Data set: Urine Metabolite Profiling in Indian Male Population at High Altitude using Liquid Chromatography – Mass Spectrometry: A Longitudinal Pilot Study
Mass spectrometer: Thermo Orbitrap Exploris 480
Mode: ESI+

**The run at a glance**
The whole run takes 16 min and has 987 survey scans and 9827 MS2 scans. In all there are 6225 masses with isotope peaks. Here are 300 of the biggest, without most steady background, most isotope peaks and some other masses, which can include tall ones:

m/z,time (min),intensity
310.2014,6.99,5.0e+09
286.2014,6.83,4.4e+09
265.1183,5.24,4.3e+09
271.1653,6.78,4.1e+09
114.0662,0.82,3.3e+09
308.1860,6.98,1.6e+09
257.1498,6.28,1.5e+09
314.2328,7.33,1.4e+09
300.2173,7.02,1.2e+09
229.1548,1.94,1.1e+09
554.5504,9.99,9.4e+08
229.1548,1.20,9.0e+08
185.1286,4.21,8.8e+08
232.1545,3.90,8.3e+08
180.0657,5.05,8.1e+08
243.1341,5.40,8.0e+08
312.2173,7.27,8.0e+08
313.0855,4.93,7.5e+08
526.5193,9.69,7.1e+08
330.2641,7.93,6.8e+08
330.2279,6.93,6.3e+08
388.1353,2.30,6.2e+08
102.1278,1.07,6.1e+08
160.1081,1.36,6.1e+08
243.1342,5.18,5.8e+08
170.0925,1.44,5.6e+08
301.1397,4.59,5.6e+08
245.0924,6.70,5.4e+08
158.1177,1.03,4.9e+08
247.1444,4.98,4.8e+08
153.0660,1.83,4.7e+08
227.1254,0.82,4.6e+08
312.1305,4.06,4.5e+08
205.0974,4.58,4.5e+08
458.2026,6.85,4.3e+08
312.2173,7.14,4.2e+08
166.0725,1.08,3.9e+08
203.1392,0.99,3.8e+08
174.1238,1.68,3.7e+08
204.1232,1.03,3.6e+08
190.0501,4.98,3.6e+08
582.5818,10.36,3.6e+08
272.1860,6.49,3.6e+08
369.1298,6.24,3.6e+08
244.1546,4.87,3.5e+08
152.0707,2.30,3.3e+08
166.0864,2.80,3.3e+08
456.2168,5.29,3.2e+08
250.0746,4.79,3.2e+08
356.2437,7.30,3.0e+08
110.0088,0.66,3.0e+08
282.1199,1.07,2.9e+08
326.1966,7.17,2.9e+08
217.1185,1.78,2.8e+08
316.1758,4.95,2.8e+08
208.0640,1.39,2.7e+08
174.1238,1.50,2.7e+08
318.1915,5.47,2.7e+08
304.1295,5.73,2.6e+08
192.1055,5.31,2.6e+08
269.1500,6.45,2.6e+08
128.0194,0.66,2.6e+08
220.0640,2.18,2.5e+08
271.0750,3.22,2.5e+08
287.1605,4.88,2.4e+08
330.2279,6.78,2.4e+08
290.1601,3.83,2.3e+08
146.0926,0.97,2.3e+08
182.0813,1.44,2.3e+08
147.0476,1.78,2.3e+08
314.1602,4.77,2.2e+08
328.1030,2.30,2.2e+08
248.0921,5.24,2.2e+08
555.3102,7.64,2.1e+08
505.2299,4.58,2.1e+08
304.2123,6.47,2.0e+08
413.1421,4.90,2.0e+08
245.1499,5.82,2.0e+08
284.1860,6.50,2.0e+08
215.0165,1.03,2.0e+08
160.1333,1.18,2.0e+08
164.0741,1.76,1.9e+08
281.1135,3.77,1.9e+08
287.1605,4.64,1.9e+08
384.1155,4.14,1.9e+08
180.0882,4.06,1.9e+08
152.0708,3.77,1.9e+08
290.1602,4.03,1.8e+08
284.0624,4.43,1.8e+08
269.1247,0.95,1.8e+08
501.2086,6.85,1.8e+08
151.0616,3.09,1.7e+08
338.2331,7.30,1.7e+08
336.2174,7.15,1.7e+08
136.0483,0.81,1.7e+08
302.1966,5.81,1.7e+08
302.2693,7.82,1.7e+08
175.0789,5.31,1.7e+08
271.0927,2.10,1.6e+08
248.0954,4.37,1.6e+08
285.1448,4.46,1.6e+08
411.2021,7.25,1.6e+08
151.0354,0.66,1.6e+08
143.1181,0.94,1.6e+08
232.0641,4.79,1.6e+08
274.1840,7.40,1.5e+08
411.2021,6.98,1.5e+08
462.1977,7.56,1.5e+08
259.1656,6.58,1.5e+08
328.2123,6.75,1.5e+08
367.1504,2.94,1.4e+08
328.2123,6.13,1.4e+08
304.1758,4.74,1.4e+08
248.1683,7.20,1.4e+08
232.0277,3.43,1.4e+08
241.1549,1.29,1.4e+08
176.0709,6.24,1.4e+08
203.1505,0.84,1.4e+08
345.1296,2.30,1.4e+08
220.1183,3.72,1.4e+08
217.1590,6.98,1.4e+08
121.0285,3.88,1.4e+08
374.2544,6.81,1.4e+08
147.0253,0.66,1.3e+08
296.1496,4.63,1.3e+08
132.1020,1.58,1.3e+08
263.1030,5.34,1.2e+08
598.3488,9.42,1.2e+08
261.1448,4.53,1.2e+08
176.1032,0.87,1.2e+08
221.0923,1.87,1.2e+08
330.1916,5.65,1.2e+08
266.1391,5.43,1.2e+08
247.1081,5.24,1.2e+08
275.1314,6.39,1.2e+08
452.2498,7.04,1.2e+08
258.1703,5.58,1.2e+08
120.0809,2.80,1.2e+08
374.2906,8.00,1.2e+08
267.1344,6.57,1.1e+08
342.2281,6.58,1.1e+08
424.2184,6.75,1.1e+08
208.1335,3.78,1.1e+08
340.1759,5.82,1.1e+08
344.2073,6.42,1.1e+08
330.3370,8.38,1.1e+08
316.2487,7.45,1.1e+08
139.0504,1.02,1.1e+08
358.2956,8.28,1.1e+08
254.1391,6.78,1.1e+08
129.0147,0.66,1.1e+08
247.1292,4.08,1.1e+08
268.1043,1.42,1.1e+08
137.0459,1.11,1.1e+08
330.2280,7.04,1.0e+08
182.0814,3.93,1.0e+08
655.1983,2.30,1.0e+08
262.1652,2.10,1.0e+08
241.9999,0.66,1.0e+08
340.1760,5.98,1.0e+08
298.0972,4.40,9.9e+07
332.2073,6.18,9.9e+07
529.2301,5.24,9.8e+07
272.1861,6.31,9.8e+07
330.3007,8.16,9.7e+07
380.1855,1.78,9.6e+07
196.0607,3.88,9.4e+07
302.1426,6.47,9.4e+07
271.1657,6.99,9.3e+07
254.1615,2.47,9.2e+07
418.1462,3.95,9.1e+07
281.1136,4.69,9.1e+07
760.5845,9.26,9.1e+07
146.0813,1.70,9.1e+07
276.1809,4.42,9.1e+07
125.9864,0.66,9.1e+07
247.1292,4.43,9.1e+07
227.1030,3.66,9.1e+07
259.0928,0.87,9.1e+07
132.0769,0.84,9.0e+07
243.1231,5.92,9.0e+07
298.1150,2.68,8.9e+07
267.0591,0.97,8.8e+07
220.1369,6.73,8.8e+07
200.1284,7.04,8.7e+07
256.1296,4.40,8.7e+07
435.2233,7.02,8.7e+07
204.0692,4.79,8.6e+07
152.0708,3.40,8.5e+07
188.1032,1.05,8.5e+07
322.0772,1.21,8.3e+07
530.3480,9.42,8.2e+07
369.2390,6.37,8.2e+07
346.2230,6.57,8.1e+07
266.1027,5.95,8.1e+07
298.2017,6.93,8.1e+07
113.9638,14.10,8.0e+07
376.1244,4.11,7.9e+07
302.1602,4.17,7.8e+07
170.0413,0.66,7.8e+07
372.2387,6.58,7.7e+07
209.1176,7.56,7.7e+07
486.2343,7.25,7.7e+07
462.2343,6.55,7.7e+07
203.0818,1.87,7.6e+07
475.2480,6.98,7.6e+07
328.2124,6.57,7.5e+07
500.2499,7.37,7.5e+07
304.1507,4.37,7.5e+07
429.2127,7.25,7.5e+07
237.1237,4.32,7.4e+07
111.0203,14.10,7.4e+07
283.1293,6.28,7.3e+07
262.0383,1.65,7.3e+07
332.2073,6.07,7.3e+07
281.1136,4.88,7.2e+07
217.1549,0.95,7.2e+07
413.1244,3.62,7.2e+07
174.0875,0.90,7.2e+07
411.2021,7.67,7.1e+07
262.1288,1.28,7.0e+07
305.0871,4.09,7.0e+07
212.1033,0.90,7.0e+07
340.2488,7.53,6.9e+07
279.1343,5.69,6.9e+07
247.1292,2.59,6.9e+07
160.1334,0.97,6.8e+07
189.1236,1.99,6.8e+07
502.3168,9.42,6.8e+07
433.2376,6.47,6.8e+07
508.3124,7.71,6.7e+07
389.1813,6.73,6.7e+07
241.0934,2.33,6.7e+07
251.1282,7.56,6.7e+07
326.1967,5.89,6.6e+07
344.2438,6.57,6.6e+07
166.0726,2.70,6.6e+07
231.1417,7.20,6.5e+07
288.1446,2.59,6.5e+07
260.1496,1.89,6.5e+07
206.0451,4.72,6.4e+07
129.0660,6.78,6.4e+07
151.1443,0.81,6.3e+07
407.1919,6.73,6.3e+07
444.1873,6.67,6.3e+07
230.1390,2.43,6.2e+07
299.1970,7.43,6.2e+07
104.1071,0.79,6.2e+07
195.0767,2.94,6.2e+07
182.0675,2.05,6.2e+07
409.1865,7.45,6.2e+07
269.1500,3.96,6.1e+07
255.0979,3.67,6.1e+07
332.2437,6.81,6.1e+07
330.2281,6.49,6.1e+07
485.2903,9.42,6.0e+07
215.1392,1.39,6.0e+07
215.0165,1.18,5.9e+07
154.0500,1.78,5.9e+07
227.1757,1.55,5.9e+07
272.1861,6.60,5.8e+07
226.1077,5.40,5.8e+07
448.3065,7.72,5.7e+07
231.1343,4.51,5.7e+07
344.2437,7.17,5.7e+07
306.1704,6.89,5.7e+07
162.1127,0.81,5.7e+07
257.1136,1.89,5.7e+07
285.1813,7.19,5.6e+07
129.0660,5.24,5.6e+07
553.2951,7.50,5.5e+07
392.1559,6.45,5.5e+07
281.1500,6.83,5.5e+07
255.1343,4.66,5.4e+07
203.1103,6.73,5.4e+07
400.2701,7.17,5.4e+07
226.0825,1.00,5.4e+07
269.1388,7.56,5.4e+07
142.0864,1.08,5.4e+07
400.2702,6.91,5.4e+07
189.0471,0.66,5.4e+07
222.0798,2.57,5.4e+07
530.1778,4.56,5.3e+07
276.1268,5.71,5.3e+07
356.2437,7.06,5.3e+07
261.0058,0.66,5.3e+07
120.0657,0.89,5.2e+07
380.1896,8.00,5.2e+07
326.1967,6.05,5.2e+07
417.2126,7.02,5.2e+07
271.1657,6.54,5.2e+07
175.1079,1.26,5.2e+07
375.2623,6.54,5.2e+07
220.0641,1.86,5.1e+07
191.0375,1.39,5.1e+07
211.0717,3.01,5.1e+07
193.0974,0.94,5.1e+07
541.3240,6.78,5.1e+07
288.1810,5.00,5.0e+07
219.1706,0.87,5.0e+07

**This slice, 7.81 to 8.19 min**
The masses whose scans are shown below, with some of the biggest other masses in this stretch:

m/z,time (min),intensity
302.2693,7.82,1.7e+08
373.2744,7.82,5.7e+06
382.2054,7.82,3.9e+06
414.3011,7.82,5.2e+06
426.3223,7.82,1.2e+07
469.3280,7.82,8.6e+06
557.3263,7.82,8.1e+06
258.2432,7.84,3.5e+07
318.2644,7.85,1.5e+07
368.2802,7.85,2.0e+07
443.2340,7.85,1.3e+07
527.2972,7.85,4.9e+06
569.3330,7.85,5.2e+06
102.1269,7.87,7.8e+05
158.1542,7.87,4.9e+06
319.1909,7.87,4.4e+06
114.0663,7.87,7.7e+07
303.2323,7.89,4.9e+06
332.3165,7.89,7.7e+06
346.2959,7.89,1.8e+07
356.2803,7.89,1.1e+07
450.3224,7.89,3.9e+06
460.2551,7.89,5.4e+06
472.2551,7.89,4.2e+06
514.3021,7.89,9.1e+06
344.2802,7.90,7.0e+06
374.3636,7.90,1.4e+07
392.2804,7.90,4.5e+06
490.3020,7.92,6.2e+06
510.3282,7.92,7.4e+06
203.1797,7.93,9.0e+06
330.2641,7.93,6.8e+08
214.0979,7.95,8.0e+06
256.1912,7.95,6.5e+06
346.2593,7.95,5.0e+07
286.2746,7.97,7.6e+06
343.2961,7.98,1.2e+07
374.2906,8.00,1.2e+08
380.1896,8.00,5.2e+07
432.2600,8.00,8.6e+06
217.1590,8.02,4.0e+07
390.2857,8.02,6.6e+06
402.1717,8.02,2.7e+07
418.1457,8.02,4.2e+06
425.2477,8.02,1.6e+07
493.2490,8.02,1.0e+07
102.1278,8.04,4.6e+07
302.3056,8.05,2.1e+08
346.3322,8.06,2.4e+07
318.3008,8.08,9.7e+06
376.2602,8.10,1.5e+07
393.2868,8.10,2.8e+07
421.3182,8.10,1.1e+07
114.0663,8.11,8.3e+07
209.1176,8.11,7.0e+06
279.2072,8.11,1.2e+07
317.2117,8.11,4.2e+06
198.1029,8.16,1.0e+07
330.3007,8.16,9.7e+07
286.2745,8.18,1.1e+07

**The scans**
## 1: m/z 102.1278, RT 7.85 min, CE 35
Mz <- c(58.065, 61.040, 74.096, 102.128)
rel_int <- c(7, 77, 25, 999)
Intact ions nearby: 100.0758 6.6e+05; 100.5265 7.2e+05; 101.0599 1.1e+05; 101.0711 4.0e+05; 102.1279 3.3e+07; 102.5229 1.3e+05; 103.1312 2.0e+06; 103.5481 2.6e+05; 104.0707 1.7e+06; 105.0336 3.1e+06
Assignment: Ion formula C6H16N+; adduct and structure open.

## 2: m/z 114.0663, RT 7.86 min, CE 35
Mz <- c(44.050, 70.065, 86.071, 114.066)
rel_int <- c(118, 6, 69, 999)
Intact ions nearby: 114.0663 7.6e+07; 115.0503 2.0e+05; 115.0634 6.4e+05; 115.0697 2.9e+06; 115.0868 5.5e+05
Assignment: Likely formula C4H7N3O ([M+H]+, ion C4H8N3O+). (p = 0.84).
Peak formulas, by exact mass: 44.050: C2H6N+ (loss of C2H2N2O) | 86.071: C3H8N3+ (loss of CO) | 114.066: C4H8N3O+ (precursor)
Chance of each structure for C4H7N3O [M+H]+: 0.36 Creatinine, CN1CC(=O)NC1=N | 0.64 none of these

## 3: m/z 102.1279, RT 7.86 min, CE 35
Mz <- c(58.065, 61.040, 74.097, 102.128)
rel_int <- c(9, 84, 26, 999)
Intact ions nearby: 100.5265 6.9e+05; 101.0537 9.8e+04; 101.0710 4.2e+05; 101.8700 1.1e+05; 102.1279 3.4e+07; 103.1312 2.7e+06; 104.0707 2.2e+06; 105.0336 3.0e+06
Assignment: Ion formula C6H16N+; adduct and structure open.

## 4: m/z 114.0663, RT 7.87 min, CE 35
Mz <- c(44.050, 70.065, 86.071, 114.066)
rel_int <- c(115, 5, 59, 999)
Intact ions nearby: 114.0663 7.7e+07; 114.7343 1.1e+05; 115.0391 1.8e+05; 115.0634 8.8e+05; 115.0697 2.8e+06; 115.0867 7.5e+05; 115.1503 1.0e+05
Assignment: Likely formula C4H7N3O ([M+H]+, ion C4H8N3O+). (p = 0.87).
Peak formulas, by exact mass: 44.050: C2H6N+ (loss of C2H2N2O) | 86.071: C3H8N3+ (loss of CO) | 114.066: C4H8N3O+ (precursor)
Chance of each structure for C4H7N3O [M+H]+: 0.36 Creatinine, CN1CC(=O)NC1=N | 0.64 none of these

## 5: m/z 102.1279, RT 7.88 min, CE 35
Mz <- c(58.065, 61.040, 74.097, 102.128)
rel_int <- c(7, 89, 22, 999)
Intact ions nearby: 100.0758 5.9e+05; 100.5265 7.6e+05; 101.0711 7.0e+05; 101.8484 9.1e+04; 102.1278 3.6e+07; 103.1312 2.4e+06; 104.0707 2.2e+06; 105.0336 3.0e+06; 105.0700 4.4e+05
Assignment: Ion formula C6H16N+; adduct and structure open.

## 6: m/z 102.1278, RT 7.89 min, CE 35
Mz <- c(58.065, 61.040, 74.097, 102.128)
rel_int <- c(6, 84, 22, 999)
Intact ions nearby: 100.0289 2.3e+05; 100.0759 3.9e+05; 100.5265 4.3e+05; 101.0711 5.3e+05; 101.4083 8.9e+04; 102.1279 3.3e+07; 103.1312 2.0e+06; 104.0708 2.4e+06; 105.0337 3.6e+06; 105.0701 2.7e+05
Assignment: Ion formula C6H16N+; adduct and structure open.

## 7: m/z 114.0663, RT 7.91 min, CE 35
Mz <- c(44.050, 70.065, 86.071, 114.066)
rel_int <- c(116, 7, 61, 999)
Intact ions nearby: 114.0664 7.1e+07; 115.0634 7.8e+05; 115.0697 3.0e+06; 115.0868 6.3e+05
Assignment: Likely formula C4H7N3O ([M+H]+, ion C4H8N3O+). (p = 0.85).
Peak formulas, by exact mass: 44.050: C2H6N+ (loss of C2H2N2O) | 86.071: C3H8N3+ (loss of CO) | 114.066: C4H8N3O+ (precursor)
Chance of each structure for C4H7N3O [M+H]+: 0.33 Creatinine, CN1CC(=O)NC1=N | 0.67 none of these

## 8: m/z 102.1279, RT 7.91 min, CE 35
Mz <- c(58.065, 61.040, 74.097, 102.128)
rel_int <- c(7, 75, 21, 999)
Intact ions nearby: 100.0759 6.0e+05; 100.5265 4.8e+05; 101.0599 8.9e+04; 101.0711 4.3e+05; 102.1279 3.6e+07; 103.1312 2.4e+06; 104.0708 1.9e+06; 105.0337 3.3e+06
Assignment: Ion formula C6H16N+; adduct and structure open.

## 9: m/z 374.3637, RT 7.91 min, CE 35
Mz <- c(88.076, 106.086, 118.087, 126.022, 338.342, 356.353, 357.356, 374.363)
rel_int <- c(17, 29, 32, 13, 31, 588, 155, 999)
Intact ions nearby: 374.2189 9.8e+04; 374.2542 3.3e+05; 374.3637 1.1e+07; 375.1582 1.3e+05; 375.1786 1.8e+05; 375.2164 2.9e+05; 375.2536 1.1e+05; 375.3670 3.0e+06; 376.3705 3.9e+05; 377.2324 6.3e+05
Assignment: Tentatively 1-[bis(2-hydroxyethyl)amino]octadecan-2-ol, CCCCCCCCCCCCCCCCC(O)CN(CCO)CCO or a related isomer (C22H47NO3, [M+H]+). (p = 0.66).
Peak formulas, by exact mass: 106.086: C4H12NO2+ | 118.087: C5H12NO2+ | 338.342: C22H44NO+ (loss of 2 H2O) | 356.353: C22H46NO2+ (loss of H2O) | 374.363: C22H48NO3+ (precursor)

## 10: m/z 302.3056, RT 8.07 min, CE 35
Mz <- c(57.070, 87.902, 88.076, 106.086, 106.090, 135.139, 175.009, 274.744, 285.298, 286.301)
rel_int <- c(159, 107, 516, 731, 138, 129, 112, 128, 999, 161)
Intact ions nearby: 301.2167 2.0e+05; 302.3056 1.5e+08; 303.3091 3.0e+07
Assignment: Best ion formula, uncertain: C18H40NO2+. Some main peaks are unassigned, so the spectrum may be mixed.

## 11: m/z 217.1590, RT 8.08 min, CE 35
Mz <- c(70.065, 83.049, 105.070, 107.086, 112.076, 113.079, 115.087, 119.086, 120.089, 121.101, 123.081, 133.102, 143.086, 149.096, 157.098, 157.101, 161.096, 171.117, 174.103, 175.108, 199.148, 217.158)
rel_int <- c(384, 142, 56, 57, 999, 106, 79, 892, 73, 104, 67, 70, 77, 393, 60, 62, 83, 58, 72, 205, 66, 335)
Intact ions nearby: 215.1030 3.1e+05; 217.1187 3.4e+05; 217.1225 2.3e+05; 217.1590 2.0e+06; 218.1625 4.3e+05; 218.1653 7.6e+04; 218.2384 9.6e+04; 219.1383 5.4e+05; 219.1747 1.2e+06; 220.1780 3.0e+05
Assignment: Precursor loses C5H8 to 149.096. Fragments with one fitting formula: 174.103 C10H12N3+, 171.117 C13H15+, 157.101 C12H13+, 149.096 C10H13O+, 143.086 C11H11+, 133.102 C10H13+, 123.081 C8H11O+, 121.101 C9H13+, 119.086 C9H11+, 107.086 C8H11+, 105.070 C8H9+, 83.049 C5H7O+.

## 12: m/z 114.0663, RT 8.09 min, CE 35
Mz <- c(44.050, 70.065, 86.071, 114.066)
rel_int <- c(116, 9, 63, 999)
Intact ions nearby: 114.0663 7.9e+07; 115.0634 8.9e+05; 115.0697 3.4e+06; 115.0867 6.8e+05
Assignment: Likely formula C4H7N3O ([M+H]+, ion C4H8N3O+). (p = 0.85).
Peak formulas, by exact mass: 44.050: C2H6N+ (loss of C2H2N2O) | 86.071: C3H8N3+ (loss of CO) | 114.066: C4H8N3O+ (precursor)
Chance of each structure for C4H7N3O [M+H]+: 0.33 Creatinine, CN1CC(=O)NC1=N | 0.67 none of these

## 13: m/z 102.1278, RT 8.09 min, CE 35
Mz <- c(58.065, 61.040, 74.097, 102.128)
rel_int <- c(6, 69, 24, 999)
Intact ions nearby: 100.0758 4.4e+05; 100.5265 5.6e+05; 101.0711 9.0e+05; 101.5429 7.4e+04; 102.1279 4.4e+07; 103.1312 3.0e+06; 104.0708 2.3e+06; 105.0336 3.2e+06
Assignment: Ion formula C6H16N+; adduct and structure open.

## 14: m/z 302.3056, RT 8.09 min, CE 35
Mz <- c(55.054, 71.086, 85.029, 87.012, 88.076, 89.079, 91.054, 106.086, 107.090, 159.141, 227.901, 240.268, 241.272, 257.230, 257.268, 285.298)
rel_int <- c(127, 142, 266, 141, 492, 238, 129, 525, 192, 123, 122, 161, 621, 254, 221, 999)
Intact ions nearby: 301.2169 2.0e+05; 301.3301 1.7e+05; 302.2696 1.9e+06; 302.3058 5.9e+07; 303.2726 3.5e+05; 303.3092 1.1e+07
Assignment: Ion formula C18H40NO2+; adduct and structure open. Some main peaks are unassigned, so the spectrum may be mixed.

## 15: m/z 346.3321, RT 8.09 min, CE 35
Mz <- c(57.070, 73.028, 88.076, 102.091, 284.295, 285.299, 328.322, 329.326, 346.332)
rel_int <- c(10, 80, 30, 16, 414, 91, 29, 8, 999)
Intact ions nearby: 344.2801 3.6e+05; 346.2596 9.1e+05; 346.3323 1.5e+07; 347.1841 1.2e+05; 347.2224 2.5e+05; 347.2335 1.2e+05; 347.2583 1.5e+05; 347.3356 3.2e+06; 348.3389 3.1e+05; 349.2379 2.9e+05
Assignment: [M+H]+ of C20H43NO3; probably 2-[2-(2-hydroxyethoxy)ethyl-tetradecylamino]ethanol, CCCCCCCCCCCCCCN(CCO)CCOCCO or a near isomer. (p = 0.72).
Peak formulas, by exact mass: 73.028: C3H5O2+ | 88.076: C4H10NO+ | 284.295: C18H38NO+ (loss of C2H6O2) | 328.322: C20H42NO2+ (loss of H2O) | 346.332: C20H44NO3+ (precursor)

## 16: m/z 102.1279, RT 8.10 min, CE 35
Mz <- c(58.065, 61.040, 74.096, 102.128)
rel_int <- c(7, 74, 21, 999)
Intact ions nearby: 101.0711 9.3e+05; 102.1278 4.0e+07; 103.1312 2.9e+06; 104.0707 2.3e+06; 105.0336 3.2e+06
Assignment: Ion formula C6H16N+; adduct and structure open.

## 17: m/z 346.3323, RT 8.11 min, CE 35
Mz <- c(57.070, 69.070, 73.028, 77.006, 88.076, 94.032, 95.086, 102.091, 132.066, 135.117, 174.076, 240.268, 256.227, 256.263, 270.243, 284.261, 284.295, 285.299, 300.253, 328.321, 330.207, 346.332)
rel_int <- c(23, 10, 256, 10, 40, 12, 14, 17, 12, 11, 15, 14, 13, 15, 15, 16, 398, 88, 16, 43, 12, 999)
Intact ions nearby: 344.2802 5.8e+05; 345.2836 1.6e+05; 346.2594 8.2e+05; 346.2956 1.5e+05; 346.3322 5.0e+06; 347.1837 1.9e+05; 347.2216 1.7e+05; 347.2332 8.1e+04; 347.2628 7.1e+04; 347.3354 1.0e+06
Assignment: Tentatively 2-[2-(2-hydroxyethoxy)ethyl-tetradecylamino]ethanol, CCCCCCCCCCCCCCN(CCO)CCOCCO or a related isomer (C20H43NO3, [M+H]+). (p = 0.70).
Peak formulas, by exact mass: 57.070: C4H9+ | 73.028: C3H5O2+ | 88.076: C4H10NO+ | 102.091: C5H12NO+ | 284.295: C18H38NO+ (loss of C2H6O2) | 328.321: C20H42NO2+ (loss of H2O) | 346.332: C20H44NO3+ (precursor)

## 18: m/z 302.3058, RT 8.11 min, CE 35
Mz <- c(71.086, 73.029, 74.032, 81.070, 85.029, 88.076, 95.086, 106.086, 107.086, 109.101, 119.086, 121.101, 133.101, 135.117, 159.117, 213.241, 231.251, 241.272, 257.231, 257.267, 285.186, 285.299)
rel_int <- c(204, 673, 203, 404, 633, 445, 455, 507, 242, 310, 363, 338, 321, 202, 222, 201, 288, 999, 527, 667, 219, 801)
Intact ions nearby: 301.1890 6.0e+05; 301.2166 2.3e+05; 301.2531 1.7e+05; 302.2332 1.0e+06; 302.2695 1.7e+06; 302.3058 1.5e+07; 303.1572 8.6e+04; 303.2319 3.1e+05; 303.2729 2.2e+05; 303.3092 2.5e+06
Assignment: Best ion formula, uncertain: C18H40NO2+.

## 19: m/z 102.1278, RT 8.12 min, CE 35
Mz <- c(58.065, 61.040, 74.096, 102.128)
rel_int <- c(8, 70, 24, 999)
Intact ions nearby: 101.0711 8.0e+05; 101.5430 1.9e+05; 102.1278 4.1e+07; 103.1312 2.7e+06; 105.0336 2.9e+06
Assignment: Ion formula C6H16N+; adduct and structure open.

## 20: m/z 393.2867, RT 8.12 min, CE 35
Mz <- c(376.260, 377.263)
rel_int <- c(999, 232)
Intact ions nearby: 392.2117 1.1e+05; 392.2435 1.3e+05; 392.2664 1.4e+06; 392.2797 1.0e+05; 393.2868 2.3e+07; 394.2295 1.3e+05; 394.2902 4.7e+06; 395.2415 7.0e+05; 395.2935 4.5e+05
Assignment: Best ion formula, uncertain: C21H37N4O3+. (p = 0.68).
Peak formulas, by exact mass: 376.260: C21H34N3O3+ (loss of NH3)
Chance of each structure for C21H33N3O3 [M+NH4]+: 0.21 CC(C)(C)C(=O)Nc1cc(NC(=O)C(C)(C)C)cc(NC(=O)C(C)(C)C)c1 | 0.79 none of these

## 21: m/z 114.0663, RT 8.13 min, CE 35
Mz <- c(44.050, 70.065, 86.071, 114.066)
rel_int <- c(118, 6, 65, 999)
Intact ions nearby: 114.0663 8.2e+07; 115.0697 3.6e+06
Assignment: Likely formula C4H7N3O ([M+H]+, ion C4H8N3O+). (p = 0.85).
Peak formulas, by exact mass: 44.050: C2H6N+ (loss of C2H2N2O) | 86.071: C3H8N3+ (loss of CO) | 114.066: C4H8N3O+ (precursor)
Chance of each structure for C4H7N3O [M+H]+: 0.36 Creatinine, CN1CC(=O)NC1=N | 0.64 none of these

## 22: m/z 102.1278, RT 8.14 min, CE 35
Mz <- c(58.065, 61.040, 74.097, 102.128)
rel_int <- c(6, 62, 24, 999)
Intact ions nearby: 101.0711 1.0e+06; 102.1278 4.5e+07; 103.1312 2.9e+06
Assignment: Ion formula C6H16N+; adduct and structure open.

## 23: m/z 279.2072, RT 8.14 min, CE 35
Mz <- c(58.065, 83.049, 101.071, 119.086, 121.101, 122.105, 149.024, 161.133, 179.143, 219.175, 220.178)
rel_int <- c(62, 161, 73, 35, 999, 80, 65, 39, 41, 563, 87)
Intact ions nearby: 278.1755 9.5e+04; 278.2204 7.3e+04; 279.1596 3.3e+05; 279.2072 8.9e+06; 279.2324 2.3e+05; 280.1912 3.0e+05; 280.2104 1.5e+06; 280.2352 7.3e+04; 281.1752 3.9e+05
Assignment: Best ion formula, uncertain: C16H27N2O2+. (p = 0.63).
Peak formulas, by exact mass: 58.065: C3H8N+ | 83.049: C5H7O+ (loss of C11H20N2O) | 101.071: C4H9N2O+ (loss of C12H18O) | 121.101: C9H13+ (loss of C7H14N2O2) | 179.143: C12H19O+ (loss of C4H8N2O) | 219.175: C15H23O+ (loss of CH4N2O)

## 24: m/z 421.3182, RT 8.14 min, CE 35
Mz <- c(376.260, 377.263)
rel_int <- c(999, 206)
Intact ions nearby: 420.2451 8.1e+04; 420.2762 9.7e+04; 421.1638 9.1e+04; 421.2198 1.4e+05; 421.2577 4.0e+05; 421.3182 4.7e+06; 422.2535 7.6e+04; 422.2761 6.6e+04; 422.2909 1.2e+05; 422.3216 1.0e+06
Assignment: Precursor loses C2H7N to 376.260. Tentative formulas, best first: C23H41N4O3+, score 0.65. The first would be C23H40N4O3 as [M+H]+.

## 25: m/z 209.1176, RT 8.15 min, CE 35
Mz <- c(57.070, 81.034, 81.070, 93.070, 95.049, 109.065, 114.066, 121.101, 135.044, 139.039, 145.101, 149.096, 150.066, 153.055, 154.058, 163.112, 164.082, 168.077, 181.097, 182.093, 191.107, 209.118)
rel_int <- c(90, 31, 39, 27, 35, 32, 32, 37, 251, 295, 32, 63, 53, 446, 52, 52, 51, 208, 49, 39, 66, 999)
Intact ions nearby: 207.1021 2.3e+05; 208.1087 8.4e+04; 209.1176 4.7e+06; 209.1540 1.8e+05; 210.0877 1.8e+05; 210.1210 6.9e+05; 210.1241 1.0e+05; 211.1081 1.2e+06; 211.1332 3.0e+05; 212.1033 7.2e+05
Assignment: Best ion formula, uncertain: C12H17O3+. The call may need more than this one scan. (p = 0.84).
Peak formulas, by exact mass: 57.070: C4H9+ (loss of C8H8O3) | 81.034: C5H5O+ (loss of C7H12O2) | 81.070: C6H9+ (loss of C6H8O3) | 93.070: C7H9+ (loss of C5H8O3) | 95.049: C6H7O+ (loss of C6H10O2) | 109.065: C7H9O+ (loss of C5H8O2) | 121.101: C9H13+ (loss of C3H4O3) | 135.044: C8H7O2+ (loss of C4H10O) | 139.039: C7H7O3+ (loss of C5H10) | 145.101: C11H13+ (loss of CH2O2 + H2O) | 149.096: C10H13O+ (loss of C2H4O2) | 153.055: C8H9O3+ (loss of C4H8) | 163.112: C11H15O+ (loss of CH2O2) | 191.107: C12H15O2+ (loss of H2O) | 209.118: C12H17O3+ (precursor)

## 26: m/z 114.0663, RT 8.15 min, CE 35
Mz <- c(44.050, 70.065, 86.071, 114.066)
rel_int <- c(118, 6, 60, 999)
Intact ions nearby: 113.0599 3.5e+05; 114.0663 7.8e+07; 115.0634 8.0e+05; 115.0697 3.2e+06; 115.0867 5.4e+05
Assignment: Likely formula C4H7N3O ([M+H]+, ion C4H8N3O+). (p = 0.85).
Peak formulas, by exact mass: 44.050: C2H6N+ (loss of C2H2N2O) | 86.071: C3H8N3+ (loss of CO) | 114.066: C4H8N3O+ (precursor)
Chance of each structure for C4H7N3O [M+H]+: 0.30 Creatinine, CN1CC(=O)NC1=N | 0.70 none of these

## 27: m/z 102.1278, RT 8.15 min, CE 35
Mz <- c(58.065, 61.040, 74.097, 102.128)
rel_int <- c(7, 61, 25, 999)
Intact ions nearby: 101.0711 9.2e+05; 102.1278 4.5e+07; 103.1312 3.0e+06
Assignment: Ion formula C6H16N+; adduct and structure open.

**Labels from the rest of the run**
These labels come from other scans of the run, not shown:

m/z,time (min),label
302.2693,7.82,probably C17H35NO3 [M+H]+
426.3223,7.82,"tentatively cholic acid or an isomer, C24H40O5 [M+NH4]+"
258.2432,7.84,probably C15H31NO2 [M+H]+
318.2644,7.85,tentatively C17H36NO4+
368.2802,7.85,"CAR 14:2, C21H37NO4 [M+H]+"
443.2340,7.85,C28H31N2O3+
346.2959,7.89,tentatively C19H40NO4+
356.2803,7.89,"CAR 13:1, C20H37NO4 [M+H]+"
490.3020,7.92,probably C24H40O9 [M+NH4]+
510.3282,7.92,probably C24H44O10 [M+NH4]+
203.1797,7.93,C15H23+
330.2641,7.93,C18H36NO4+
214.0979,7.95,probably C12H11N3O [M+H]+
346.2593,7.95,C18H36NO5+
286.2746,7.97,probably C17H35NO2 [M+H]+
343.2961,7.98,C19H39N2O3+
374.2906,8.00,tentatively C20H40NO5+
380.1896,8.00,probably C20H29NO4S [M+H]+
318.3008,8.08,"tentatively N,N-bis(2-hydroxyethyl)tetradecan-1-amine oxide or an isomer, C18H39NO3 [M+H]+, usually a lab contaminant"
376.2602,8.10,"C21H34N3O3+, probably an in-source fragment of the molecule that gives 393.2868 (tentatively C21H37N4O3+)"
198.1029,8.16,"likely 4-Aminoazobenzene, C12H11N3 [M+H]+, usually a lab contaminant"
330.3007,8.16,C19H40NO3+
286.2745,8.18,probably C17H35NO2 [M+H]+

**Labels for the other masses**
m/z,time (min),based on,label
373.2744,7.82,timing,probably [M+H-2H2O]+ of the molecule that gives 426.3223 (tentatively cholic acid or an isomer)
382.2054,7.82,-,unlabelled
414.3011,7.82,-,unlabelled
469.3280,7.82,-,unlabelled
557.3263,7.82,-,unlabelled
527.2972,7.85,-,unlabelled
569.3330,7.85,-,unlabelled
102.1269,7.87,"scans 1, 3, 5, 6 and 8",probably C6H16N+
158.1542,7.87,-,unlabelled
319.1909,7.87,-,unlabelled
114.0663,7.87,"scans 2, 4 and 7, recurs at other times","probably C4H7N3O [M+H]+ (perhaps background, or a peak's tail)"
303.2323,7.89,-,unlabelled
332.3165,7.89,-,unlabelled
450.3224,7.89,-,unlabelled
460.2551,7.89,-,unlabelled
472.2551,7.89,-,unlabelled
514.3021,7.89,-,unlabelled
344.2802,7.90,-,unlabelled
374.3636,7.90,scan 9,"tentatively 1-[bis(2-hydroxyethyl)amino]octadecan-2-ol or an isomer, C22H47NO3 [M+H]+, usually a lab contaminant"
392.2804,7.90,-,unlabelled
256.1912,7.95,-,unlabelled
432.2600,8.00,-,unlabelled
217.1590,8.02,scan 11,unlabelled
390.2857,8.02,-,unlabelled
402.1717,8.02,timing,probably [M+Na]+ of the molecule that gives 380.1896 (C20H29NO4S)
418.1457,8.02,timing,probably [M+K]+ of the molecule that gives 380.1896 (C20H29NO4S)
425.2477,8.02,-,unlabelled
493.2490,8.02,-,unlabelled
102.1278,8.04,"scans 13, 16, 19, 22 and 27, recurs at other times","probably C6H16N+ (perhaps background, or a peak's tail)"
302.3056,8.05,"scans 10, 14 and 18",tentatively C18H40NO2+ (the spectrum may be mixed)
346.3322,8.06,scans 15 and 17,"likely 2-[2-(2-hydroxyethoxy)ethyl-tetradecylamino]ethanol or an isomer, C20H43NO3 [M+H]+, usually a lab contaminant"
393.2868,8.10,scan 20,tentatively C21H37N4O3+
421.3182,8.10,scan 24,unlabelled
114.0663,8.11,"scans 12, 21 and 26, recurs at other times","probably C4H7N3O [M+H]+ (perhaps background, or a peak's tail)"
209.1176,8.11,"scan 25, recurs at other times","tentatively C12H17O3+ (perhaps background, or a peak's tail)"
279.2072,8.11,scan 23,tentatively C16H27N2O2+
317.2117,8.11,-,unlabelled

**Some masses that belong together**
- At 7.82 min, 2 masses probably come from one molecule, tentatively cholic acid or an isomer (C24H40O5): 426.3223 [M+NH4]+ and 373.2744 [M+H-2H2O]+.
- At 8.00 min, 3 masses probably come from one molecule, C20H29NO4S: 380.1896 [M+H]+, 402.1717 [M+Na]+ and 418.1457 [M+K]+.